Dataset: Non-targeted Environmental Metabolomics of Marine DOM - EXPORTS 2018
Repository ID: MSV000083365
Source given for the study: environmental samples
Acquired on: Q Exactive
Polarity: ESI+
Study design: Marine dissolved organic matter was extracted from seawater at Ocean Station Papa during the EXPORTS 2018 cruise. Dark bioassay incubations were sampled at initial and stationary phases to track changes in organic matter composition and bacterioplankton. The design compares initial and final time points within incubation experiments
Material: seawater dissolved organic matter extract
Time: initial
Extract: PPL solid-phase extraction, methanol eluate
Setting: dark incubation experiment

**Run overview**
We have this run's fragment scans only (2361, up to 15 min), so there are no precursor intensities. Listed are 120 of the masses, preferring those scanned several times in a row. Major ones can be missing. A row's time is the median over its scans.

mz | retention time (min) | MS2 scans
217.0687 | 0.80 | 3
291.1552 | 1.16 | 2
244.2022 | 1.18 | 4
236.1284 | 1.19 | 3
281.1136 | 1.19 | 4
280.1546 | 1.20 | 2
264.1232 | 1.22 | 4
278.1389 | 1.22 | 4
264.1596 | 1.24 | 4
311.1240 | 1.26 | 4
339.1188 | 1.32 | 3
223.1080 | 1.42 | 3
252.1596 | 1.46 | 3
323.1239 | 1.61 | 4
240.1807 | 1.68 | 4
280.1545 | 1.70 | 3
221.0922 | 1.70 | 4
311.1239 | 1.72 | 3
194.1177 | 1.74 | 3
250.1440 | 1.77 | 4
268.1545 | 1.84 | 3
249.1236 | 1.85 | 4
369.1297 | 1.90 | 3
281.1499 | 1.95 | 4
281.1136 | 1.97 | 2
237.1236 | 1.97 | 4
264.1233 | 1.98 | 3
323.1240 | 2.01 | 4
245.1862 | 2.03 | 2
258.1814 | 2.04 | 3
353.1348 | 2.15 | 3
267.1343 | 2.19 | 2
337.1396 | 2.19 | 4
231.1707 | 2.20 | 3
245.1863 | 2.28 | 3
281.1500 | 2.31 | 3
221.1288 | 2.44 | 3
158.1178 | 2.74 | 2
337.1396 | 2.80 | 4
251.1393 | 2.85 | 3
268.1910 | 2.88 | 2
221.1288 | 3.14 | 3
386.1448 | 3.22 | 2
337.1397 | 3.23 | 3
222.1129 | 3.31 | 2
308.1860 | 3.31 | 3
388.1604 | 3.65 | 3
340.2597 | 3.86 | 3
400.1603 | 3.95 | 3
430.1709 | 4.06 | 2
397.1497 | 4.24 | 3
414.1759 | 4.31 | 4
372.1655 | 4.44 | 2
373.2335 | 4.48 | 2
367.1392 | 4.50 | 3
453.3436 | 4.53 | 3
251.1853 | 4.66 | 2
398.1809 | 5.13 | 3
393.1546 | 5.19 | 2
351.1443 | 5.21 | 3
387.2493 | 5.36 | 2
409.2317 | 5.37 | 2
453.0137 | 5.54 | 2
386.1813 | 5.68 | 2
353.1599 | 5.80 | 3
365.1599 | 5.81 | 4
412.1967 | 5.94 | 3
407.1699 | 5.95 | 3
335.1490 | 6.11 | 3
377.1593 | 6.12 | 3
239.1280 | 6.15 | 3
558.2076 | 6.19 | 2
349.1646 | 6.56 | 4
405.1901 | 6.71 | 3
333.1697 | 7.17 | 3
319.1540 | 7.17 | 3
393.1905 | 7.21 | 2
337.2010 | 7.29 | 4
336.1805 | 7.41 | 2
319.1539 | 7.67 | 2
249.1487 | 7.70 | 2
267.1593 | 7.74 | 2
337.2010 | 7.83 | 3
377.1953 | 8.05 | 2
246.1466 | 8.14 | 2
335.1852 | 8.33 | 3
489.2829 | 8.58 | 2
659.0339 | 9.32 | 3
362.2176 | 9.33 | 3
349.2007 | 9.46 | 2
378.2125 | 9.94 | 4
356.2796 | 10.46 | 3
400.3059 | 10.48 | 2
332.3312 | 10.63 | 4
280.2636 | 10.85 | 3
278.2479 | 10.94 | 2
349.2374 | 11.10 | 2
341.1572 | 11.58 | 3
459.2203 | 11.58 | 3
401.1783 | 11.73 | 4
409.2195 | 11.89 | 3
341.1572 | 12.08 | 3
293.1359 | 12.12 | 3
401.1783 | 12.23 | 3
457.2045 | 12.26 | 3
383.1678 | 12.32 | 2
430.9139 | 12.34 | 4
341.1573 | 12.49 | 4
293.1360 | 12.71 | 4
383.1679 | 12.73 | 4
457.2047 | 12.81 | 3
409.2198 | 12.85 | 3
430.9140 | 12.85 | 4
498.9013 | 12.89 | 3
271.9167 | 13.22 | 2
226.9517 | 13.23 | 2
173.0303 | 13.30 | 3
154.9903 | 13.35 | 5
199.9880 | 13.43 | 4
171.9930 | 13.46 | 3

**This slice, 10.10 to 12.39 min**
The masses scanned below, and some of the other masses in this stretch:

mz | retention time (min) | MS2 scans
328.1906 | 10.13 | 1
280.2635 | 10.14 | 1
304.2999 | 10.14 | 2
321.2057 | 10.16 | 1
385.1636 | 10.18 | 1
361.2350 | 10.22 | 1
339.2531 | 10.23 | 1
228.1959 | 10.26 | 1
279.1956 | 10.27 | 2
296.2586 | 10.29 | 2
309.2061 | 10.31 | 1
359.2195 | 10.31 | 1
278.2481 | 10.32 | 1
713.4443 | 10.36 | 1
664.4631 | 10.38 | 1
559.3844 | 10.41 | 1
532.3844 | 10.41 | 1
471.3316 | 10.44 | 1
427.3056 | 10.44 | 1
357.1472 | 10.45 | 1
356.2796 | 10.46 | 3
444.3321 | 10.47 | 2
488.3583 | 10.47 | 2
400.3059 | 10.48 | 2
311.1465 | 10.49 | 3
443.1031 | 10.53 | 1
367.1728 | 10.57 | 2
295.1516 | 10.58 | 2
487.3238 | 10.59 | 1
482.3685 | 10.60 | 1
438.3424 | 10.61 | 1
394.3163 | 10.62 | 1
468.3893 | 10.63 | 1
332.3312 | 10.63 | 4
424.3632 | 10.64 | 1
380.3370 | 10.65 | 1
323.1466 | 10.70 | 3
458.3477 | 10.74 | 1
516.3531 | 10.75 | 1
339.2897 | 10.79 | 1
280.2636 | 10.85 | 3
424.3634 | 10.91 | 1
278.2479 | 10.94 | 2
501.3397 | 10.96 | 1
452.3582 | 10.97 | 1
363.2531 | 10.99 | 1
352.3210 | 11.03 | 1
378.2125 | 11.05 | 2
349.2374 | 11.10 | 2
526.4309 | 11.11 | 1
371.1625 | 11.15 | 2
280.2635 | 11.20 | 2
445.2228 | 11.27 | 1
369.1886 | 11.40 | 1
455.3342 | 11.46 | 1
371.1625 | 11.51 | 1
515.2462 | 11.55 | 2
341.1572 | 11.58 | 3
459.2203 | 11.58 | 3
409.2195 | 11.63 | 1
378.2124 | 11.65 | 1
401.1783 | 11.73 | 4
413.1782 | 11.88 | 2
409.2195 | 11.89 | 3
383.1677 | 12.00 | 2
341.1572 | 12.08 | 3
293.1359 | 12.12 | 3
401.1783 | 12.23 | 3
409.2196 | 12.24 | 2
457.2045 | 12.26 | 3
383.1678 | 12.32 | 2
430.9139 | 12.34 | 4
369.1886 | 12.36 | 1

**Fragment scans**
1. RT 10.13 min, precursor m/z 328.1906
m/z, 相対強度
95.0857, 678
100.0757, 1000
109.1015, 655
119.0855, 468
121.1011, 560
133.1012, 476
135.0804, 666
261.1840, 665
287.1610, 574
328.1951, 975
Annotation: Best ion formula, uncertain: C20H26NO3+. Confidence 0.81.
Assigned peaks:
  95.0857 = C7H11+
  100.0757 = C5H10NO+
  109.1015 = C8H13+
  119.0855 = C9H11+
  121.1011 = C9H13+
  133.1012 = C10H13+
  135.0804 = C9H11O+

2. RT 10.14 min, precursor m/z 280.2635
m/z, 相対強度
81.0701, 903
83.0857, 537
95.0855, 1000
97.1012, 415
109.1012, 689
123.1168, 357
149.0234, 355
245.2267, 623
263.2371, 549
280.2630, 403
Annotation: Composition C18H34NO+; not identified further. Confidence 0.99.
Assigned peaks:
  81.0701 = C6H9+
  83.0857 = C6H11+
  95.0855 = C7H11+
  97.1012 = C7H13+
  109.1012 = C8H13+
  123.1168 = C9H15+
  245.2267 = C18H29+
  263.2371 = C18H31O+
  280.2630 = C18H34NO+ precursor

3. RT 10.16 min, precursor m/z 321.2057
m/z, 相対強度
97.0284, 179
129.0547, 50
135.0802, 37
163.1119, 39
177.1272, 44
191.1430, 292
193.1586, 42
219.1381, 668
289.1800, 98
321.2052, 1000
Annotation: Ion C19H29O4+, likely [M+H]+ of C19H28O4; structure open. Confidence 0.73.
Assigned peaks:
  97.0284 = C5H5O2+
  129.0547 = C6H9O3+
  135.0802 = C9H11O+
  163.1119 = C11H15O+
  177.1272 = C12H17O+
  191.1430 = C13H19O+
  193.1586 = C13H21O+
  219.1381 = C14H19O2+
  289.1800 = C18H25O3+
  321.2052 = C19H29O4+ precursor

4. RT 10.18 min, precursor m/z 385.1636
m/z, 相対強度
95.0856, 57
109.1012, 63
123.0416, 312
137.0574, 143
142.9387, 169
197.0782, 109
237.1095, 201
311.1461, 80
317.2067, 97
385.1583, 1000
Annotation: Fragments with one fitting formula: 109.1012 C8H13+, 95.0856 C7H11+. No confident formula. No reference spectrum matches.

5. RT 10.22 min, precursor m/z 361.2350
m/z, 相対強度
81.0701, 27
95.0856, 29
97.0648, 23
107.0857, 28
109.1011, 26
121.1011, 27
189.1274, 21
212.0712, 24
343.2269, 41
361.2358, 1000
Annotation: Best ion formula, uncertain: C20H34NaO4+. A better scan would help confirm this. Confidence 0.76.
Assigned peaks:
  81.0701 = C6H9+
  95.0856 = C7H11+
  97.0648 = C6H9O+
  107.0857 = C8H11+
  109.1011 = C8H13+
  121.1011 = C9H13+
  189.1274 = C13H17O+
  361.2358 = C20H34NaO4+ precursor

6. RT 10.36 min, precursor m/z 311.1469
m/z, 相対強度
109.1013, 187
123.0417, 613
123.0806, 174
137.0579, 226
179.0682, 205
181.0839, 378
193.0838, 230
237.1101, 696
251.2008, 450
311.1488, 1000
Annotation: Fragments with one fitting formula: 109.1013 C8H13+. No confident formula. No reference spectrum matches.

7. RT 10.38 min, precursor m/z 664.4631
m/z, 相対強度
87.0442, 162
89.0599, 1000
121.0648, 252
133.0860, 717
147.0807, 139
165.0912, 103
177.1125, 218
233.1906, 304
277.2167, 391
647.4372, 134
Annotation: Ion C34H66NO11+, likely [M+NH4]+ of C34H62O11; structure open. Confidence 0.96.
Assigned peaks:
  87.0442 = C4H7O2+
  89.0599 = C4H9O2+
  121.0648 = C8H9O+
  133.0860 = C6H13O3+
  147.0807 = C10H11O+
  165.0912 = C10H13O2+
  177.1125 = C8H17O4+
  233.1906 = C16H25O+
  277.2167 = C18H29O2+
  647.4372 = C34H63O11+
Structure candidates for C34H62O11 [M+NH4]+, most likely first:
  0.48 Oxtoxynol-10, CC(C)(C)CC(C)(C)c1ccc(OCCOCCOCCOCCOCCOCCOCCOCCOCCOCCO)cc1
  0.10 CCCCCCCCc1ccc(OCCOCCOCCOCCOCCOCCOCCOCCOCCOCCO)cc1
  0.42 something else

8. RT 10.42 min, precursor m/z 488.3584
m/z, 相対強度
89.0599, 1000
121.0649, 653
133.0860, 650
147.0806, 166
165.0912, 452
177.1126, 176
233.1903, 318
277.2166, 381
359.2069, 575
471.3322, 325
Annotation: Likely CC(C)(C)CC(C)(C)c1ccc(OCCOCCOCCOCCOCCOCCO)cc1 (C26H46O7, [M+NH4]+). Confidence 0.78.
Assigned peaks:
  121.0649 = C8H9O+
  147.0806 = C10H11O+
  165.0912 = C10H13O2+
  233.1903 = C16H25O+ from *CCOc1ccc(C(C)(C)CC(C)(C)C)cc1
  359.2069 = C18H31O7+ from *c1ccc(OCCOCCOCCOCCOCCOCCO)cc1
  471.3322 = C26H47O7+
Structure candidates for C26H46O7 [M+NH4]+, most likely first:
  0.78 CC(C)(C)CC(C)(C)c1ccc(OCCOCCOCCOCCOCCOCCO)cc1
  0.22 something else

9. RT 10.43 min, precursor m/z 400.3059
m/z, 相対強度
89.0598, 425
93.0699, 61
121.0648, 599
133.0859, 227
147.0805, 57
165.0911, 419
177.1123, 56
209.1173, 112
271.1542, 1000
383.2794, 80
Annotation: Likely Triton X-45(n=4), CC(C)(C)CC(C)(C)c1ccc(OCCOCCOCCOCCO)cc1 (C22H38O5, [M+NH4]+). Confidence 0.79.
Assigned peaks:
  93.0699 = C7H9+
  121.0648 = C8H9O+
  147.0805 = C10H11O+
  165.0911 = C10H13O2+
  209.1173 = C12H17O3+
  271.1542 = C14H23O5+ from *c1ccc(OCCOCCOCCOCCO)cc1
  383.2794 = C22H39O5+
Structure candidates for C22H38O5 [M+NH4]+, most likely first:
  0.79 Triton X-45(n=4), CC(C)(C)CC(C)(C)c1ccc(OCCOCCOCCOCCO)cc1
  0.21 something else

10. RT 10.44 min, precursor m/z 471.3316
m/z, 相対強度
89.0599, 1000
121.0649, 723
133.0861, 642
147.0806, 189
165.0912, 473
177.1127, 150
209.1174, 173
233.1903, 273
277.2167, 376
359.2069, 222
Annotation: Comes out with scan 8, and together they fit one molecule, C26H46O7, as [M+NH4]+ there and [M+H]+ here. Likely CC(C)(C)CC(C)(C)c1ccc(OCCOCCOCCOCCOCCOCCO)cc1 (C26H46O7, [M+H]+). Confidence 0.71.
Assigned peaks:
  121.0649 = C8H9O+
  147.0806 = C10H11O+
  165.0912 = C10H13O2+
  209.1174 = C12H17O3+
  233.1903 = C16H25O+ from *CCOc1ccc(C(C)(C)CC(C)(C)C)cc1
  277.2167 = C18H29O2+ from *CCOCCOc1ccc(C(C)(C)CC(C)(C)C)cc1
  359.2069 = C18H31O7+ from *c1ccc(OCCOCCOCCOCCOCCOCCO)cc1
Structure candidates for C26H46O7 [M+H]+, most likely first:
  0.71 CC(C)(C)CC(C)(C)c1ccc(OCCOCCOCCOCCOCCOCCO)cc1
  0.29 something else

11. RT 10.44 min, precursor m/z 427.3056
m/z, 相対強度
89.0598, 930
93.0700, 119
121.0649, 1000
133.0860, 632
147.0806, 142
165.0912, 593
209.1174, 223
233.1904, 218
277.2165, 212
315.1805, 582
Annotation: Likely CC(C)(C)CC(C)(C)c1ccc(OCCOCCOCCOCCOCCO)cc1 (C24H42O6, [M+H]+). Confidence 0.71. Class: Benzene and substituted derivatives.
Assigned peaks:
  93.0700 = C7H9+
  121.0649 = C8H9O+
  147.0806 = C10H11O+
  165.0912 = C10H13O2+
  209.1174 = C12H17O3+
  233.1904 = C16H25O+ from *CCOc1ccc(C(C)(C)CC(C)(C)C)cc1
  277.2165 = C18H29O2+ from *CCOCCOc1ccc(C(C)(C)CC(C)(C)C)cc1
  315.1805 = C16H27O6+ from *c1ccc(OCCOCCOCCOCCOCCO)cc1
Structure candidates for C24H42O6 [M+H]+, most likely first:
  0.71 CC(C)(C)CC(C)(C)c1ccc(OCCOCCOCCOCCOCCO)cc1
  0.29 something else

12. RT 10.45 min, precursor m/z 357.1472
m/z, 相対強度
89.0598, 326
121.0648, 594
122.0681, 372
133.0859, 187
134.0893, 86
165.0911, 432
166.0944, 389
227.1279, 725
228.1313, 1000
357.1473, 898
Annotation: Fragments with one fitting formula: 165.0911 C10H13O2+, 133.0859 C6H13O3+, 121.0648 C8H9O+, 89.0598 C4H9O2+. Commonly read as 133.0859 (polyethylene glycol unit), 89.0598 (polyethylene glycol unit), though other structures fit. No confident formula. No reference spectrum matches.

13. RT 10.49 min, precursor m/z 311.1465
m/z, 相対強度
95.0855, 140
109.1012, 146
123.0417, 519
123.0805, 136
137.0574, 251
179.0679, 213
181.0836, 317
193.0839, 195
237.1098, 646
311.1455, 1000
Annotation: Ion C14H24NaO6+, likely [M+Na]+ of C14H24O6; structure open. Confidence 0.83.
Assigned peaks:
  95.0855 = C7H11+
  109.1012 = C8H13+
  123.0417 = C5H8NaO2+
  137.0574 = C6H10NaO2+
  179.0679 = C8H12NaO3+
  181.0836 = C8H14NaO3+
  193.0839 = C9H14NaO3+
  237.1098 = C11H18NaO4+
  311.1455 = C14H24NaO6+ precursor

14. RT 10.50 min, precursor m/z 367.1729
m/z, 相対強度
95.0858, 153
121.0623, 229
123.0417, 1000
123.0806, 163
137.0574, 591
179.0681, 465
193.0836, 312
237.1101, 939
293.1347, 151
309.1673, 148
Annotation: Best ion formula, uncertain: C17H28NaO7+. Confidence 0.76.
Assigned peaks:
  95.0858 = C7H11+
  121.0623 = C6H10NaO+
  123.0417 = C5H8NaO2+
  137.0574 = C6H10NaO2+
  179.0681 = C8H12NaO3+
  193.0836 = C9H14NaO3+
  237.1101 = C11H18NaO4+
  309.1673 = C15H26NaO5+

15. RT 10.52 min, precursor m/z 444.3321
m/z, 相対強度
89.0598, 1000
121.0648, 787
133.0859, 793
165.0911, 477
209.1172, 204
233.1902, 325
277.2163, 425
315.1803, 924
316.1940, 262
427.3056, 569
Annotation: Comes out with scan 11, and the two masses fit one molecule, C24H42O6, as [M+H]+ there and [M+NH4]+ here. Likely CC(C)(C)CC(C)(C)c1ccc(OCCOCCOCCOCCOCCO)cc1 (C24H42O6, [M+NH4]+). Confidence 0.76.
Assigned peaks:
  121.0648 = C8H9O+
  165.0911 = C10H13O2+
  209.1172 = C12H17O3+
  233.1902 = C16H25O+ from *CCOc1ccc(C(C)(C)CC(C)(C)C)cc1
  315.1803 = C16H27O6+ from *c1ccc(OCCOCCOCCOCCOCCO)cc1
  427.3056 = C24H43O6+
Structure candidates for C24H42O6 [M+NH4]+, most likely first:
  0.76 CC(C)(C)CC(C)(C)c1ccc(OCCOCCOCCOCCOCCO)cc1
  0.24 something else

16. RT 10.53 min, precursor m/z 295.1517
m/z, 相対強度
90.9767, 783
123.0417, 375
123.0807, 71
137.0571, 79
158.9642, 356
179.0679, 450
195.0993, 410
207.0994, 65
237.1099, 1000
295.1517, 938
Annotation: Best ion formula, uncertain: C14H24NaO5+. Confidence 0.58.
Assigned peaks:
  123.0417 = C5H8NaO2+
  137.0571 = C6H10NaO2+
  179.0679 = C8H12NaO3+
  195.0993 = C9H16NaO3+
  207.0994 = C10H16NaO3+
  237.1099 = C11H18NaO4+
  295.1517 = C14H24NaO5+ precursor

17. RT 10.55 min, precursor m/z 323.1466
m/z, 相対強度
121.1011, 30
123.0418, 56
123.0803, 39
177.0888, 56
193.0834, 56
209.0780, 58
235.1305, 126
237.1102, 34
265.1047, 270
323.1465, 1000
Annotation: Ion C15H24NaO6+, likely [M+Na]+ of C15H24O6; structure open. Confidence 0.86.
Assigned peaks:
  121.1011 = C9H13+
  123.0418 = C5H8NaO2+
  177.0888 = C9H14NaO2+
  193.0834 = C9H14NaO3+
  209.0780 = C9H14NaO4+
  235.1305 = C12H20NaO3+
  237.1102 = C11H18NaO4+
  265.1047 = C12H18NaO5+
  323.1465 = C15H24NaO6+ precursor

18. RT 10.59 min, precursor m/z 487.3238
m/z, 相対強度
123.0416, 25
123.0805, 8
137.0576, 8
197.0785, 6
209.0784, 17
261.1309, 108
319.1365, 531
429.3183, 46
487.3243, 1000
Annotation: Ion C24H48NaO8+, likely [M+Na]+ of C24H48O8; structure open. Confidence 0.98.
Assigned peaks:
  123.0416 = C5H8NaO2+
  261.1309 = C10H22NaO6+
  319.1365 = C12H24NaO8+
  429.3183 = C22H46NaO6+
  487.3243 = C24H48NaO8+ precursor
Structure candidates for C24H48O8 [M+Na]+, most likely first:
  0.43 3,6,9,12,15,18-Hexaoxatriacontanoic acid, CCCCCCCCCCCCOCCOCCOCCOCCOCCOCC(=O)O
  0.57 something else

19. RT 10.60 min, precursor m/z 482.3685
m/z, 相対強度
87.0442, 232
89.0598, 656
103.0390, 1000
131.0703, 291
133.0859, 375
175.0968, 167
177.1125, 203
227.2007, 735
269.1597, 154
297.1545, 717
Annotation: Appears at about the same time as scan 18, and the two masses fit one molecule, C24H48O8, as [M+Na]+ there and [M+NH4]+ here. The ion is then C24H52NO8+.
Assigned peaks:
  87.0442 = C4H7O2+
  89.0598 = C4H9O2+
  103.0390 = C4H7O3+
  131.0703 = C6H11O3+
  133.0859 = C6H13O3+
  175.0968 = C8H15O4+
  177.1125 = C8H17O4+
  227.2007 = C14H27O2+
  269.1597 = C11H25O7+
  297.1545 = C12H25O8+

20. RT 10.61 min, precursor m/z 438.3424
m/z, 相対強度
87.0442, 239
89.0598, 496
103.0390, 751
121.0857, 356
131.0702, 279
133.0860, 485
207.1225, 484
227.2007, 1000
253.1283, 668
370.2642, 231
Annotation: Ion C22H48NO7+, likely [M+NH4]+ of C22H44O7; structure open. Confidence 0.94.
Assigned peaks:
  87.0442 = C4H7O2+
  89.0598 = C4H9O2+
  103.0390 = C4H7O3+
  121.0857 = C5H13O3+
  131.0702 = C6H11O3+
  133.0860 = C6H13O3+
  207.1225 = C9H19O5+
  227.2007 = C14H27O2+
  253.1283 = C10H21O7+

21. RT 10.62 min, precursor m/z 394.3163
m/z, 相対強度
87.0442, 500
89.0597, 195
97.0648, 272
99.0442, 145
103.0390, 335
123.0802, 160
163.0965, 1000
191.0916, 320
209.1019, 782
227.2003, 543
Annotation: Best ion formula, uncertain: C20H44NO6+. The call may need more than this one scan. Confidence 0.67.
Assigned peaks:
  87.0442 = C4H7O2+
  89.0597 = C4H9O2+
  97.0648 = C6H9O+
  99.0442 = C5H7O2+
  103.0390 = C4H7O3+
  163.0965 = C7H15O4+
  191.0916 = C8H15O5+
  209.1019 = C8H17O6+
Structure candidates for C20H40O6 [M+NH4]+, most likely first:
  0.17 2-[2-[2-(2-hydroxyethoxy)ethoxy]ethoxy]ethyl dodecanoate, CCCCCCCCCCCC(=O)OCCOCCOCCOCCO
  0.83 something else

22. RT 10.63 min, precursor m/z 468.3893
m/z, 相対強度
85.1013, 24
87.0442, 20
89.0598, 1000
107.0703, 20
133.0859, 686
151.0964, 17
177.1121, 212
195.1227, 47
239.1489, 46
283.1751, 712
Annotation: Ion C24H54NO7+, likely [M+NH4]+ of C24H50O7; structure open. Confidence 0.84.
Assigned peaks:
  195.1227 = C8H19O5+
  239.1489 = C10H23O6+
  283.1751 = C12H27O7+
Structure candidates for C24H50O7 [M+NH4]+, most likely first:
  0.38 Hexaethylene glycol monododecyl ether, CCCCCCCCCCCCOCCOCCOCCOCCOCCOCCO
  0.05 CCCCCCCCCCC(C)OCCOCCOCCOCCOCCOCCO (in silico)
  0.57 something else

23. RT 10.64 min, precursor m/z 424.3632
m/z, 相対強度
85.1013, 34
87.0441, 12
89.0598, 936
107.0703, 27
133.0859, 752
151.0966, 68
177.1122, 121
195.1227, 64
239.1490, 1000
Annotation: [M+NH4]+ of C22H46O6; probably Laureth-5, CCCCCCCCCCCCOCCOCCOCCOCCOCCO or a near isomer. Confidence 0.78.
Assigned peaks:
  151.0966 = C6H15O4+
  195.1227 = C8H19O5+
  239.1490 = C10H23O6+
Structure candidates for C22H46O6 [M+NH4]+, most likely first:
  0.49 Laureth-5, CCCCCCCCCCCCOCCOCCOCCOCCOCCO
  0.17 CCCCCCCCCCC(C)OCCOCCOCCOCCOCCO
  0.09 CCCCCCCCCC(CC)OCCOCCOCCOCCOCCO
  0.04 CCCCCCCC(CCCC)OCCOCCOCCOCCOCCO
  0.21 something else

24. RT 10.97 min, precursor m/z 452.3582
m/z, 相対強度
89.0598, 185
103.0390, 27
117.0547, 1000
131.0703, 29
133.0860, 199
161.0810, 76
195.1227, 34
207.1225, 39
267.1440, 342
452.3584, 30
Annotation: [M+NH4]+ of C23H46O7; a weak lead is CCCCCCCCCCCCOCCOCCOCCOCCOCC(=O)OC or something close to it. Confidence 0.59.
Assigned peaks:
  89.0598 = C4H9O2+
  117.0547 = C5H9O3+
  133.0860 = C6H13O3+
  161.0810 = C7H13O4+
  267.1440 = C11H23O7+
  452.3584 = C23H50NO7+ precursor

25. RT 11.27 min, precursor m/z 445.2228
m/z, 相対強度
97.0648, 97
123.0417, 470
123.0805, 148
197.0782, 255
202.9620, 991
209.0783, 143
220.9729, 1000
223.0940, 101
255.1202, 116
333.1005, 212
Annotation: Ion C20H38NaO7S+, likely [M+Na]+ of C20H38O7S; structure open. Confidence 0.88.
Assigned peaks:
  97.0648 = C6H9O+
  123.0417 = C5H8NaO2+
  197.0782 = C8H14NaO4+
  202.9620 = C4H4NaO6S+
  209.0783 = C9H14NaO4+
  220.9729 = C4H6NaO7S+
  223.0940 = C10H16NaO4+
  255.1202 = C11H20NaO5+
Structure candidates for C20H38O7S [M+Na]+, most likely first:
  0.37 Docusate, CCCCC(CC)COC(=O)CC(C(=O)OCC(CC)CCCC)S(=O)(=O)O
  0.04 1,4-di(octan-3-yloxy)-1,4-dioxobutane-2-sulfonic acid, CCCCCC(CC)OC(=O)CC(C(=O)OC(CC)CCCCC)S(=O)(=O)O
  0.03 1,4-dioctoxy-1,4-dioxobutane-2-sulfonic acid, CCCCCCCCOC(=O)CC(C(=O)OCCCCCCCC)S(=O)(=O)O
  0.03 CCCCC(CC)COC(=O)C(CC(=O)O)S(=O)(=O)OCC(CC)CCCC
  0.53 something else

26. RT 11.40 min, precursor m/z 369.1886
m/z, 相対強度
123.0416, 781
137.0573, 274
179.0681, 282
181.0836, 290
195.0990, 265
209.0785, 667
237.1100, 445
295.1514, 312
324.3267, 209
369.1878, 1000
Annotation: Ion C17H30NaO7+, likely [M+Na]+ of C17H30O7; structure open. Confidence 0.85.
Assigned peaks:
  123.0416 = C5H8NaO2+
  137.0573 = C6H10NaO2+
  179.0681 = C8H12NaO3+
  181.0836 = C8H14NaO3+
  195.0990 = C9H16NaO3+
  209.0785 = C9H14NaO4+
  237.1100 = C11H18NaO4+
  295.1514 = C14H24NaO5+
  369.1878 = C17H30NaO7+ precursor

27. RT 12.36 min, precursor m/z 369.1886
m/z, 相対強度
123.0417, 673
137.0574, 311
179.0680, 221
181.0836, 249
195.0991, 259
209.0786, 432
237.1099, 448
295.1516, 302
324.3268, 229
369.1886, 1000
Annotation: Ion C17H30NaO7+, likely [M+Na]+ of C17H30O7; structure open. Confidence 0.85.
Assigned peaks:
  123.0417 = C5H8NaO2+
  137.0574 = C6H10NaO2+
  179.0680 = C8H12NaO3+
  181.0836 = C8H14NaO3+
  195.0991 = C9H16NaO3+
  209.0786 = C9H14NaO4+
  237.1099 = C11H18NaO4+
  295.1516 = C14H24NaO5+
  369.1886 = C17H30NaO7+ precursor

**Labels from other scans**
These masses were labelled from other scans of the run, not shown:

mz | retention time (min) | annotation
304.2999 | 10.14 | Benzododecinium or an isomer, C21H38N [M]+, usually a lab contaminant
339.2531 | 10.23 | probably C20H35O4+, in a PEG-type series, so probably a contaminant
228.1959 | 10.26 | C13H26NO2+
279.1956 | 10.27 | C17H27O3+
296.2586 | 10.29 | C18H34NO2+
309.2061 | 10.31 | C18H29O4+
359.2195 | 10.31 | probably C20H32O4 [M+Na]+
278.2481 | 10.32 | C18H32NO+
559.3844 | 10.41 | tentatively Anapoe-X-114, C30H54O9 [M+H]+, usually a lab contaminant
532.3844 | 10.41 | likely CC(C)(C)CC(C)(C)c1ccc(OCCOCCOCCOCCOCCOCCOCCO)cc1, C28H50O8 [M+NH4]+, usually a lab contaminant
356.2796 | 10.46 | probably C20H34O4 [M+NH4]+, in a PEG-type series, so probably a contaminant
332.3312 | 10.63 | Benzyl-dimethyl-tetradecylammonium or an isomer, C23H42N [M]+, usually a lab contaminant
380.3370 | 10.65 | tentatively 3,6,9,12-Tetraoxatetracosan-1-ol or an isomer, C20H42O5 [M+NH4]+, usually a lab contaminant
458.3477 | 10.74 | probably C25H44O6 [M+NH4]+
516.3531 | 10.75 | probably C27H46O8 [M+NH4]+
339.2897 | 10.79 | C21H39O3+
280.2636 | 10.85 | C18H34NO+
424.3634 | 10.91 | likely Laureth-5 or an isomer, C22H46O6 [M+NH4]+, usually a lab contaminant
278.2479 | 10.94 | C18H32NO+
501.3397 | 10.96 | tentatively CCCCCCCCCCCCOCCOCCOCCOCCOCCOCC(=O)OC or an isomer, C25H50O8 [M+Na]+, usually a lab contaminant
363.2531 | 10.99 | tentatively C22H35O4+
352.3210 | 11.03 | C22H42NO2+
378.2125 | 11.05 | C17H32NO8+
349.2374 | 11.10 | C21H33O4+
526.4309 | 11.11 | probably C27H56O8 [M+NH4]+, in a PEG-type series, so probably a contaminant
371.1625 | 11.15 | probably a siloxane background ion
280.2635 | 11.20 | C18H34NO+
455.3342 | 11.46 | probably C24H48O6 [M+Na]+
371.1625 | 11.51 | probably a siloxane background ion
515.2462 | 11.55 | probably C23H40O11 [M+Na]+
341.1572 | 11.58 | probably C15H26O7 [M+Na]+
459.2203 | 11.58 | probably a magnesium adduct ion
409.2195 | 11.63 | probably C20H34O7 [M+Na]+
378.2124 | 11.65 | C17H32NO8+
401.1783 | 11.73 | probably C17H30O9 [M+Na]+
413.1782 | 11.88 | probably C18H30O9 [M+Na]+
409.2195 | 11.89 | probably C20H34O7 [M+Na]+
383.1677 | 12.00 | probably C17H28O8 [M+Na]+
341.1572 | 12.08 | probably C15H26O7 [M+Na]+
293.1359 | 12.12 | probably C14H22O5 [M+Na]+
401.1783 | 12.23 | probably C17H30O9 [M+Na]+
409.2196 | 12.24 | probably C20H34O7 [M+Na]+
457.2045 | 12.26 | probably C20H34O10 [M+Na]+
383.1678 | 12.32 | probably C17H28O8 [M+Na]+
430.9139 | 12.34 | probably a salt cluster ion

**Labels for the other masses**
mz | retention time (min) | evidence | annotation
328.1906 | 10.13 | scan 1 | tentatively C20H26NO3+
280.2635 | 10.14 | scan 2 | C18H34NO+
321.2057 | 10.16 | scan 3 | probably C19H28O4 [M+H]+
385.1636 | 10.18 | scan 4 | not assigned
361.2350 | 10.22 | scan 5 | tentatively C20H34NaO4+
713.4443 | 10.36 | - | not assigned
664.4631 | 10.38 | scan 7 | probably C34H62O11 [M+NH4]+, in a PEG-type series, so probably a contaminant
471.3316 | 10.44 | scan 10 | likely CC(C)(C)CC(C)(C)c1ccc(OCCOCCOCCOCCOCCOCCO)cc1, C26H46O7 [M+H]+, usually a lab contaminant
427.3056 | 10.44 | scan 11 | likely CC(C)(C)CC(C)(C)c1ccc(OCCOCCOCCOCCOCCO)cc1, C24H42O6 [M+H]+, usually a lab contaminant
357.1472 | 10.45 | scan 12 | not assigned
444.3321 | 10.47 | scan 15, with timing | probably [M+NH4]+ of the molecule that gives 427.3056 (likely CC(C)(C)CC(C)(C)c1ccc(OCCOCCOCCOCCOCCO)cc1), usually a lab contaminant
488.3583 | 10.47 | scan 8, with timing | probably [M+NH4]+ of the molecule that gives 471.3316 (C26H46O7), usually a lab contaminant
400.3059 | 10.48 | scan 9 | likely Triton X-45(n=4), C22H38O5 [M+NH4]+, usually a lab contaminant
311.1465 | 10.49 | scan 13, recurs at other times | probably C14H24O6 [M+Na]+ (perhaps background, or a peak's tail)
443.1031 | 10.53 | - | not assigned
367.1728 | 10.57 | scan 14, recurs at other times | tentatively C17H28NaO7+ (perhaps background, or a peak's tail)
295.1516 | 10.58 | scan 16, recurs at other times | tentatively C14H24NaO5+ (perhaps background, or a peak's tail)
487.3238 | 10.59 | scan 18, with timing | probably [M+Na]+ of the molecule that gives 482.3685 (C24H48O8)
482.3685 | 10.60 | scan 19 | probably C24H48O8 [M+NH4]+
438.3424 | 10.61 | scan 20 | probably C22H44O7 [M+NH4]+
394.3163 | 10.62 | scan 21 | tentatively C20H44NO6+
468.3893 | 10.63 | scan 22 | probably C24H50O7 [M+NH4]+, in a PEG-type series, so probably a contaminant
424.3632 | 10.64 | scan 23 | likely Laureth-5 or an isomer, C22H46O6 [M+NH4]+, usually a lab contaminant
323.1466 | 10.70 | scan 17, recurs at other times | probably C15H24O6 [M+Na]+ (perhaps background, or a peak's tail)
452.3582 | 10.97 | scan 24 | tentatively CCCCCCCCCCCCOCCOCCOCCOCCOCC(=O)OC or an isomer, C23H46O7 [M+NH4]+, usually a lab contaminant
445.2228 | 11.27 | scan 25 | probably C20H38O7S [M+Na]+
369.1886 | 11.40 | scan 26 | probably C17H30O7 [M+Na]+
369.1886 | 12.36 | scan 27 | probably C17H30O7 [M+Na]+

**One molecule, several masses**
- At 10.44 min, 2 masses probably come from one molecule, likely CC(C)(C)CC(C)(C)c1ccc(OCCOCCOCCOCCOCCOCCO)cc1 (C26H46O7), usually a lab contaminant: 471.3316 [M+H]+ and 488.3583 [M+NH4]+.
- At 10.44 min, 2 masses probably come from one molecule, likely CC(C)(C)CC(C)(C)c1ccc(OCCOCCOCCOCCOCCO)cc1 (C24H42O6), usually a lab contaminant: 427.3056 [M+H]+ and 444.3321 [M+NH4]+.
- At 10.60 min, 2 masses probably come from one molecule, C24H48O8: 482.3685 [M+NH4]+ and 487.3238 [M+Na]+.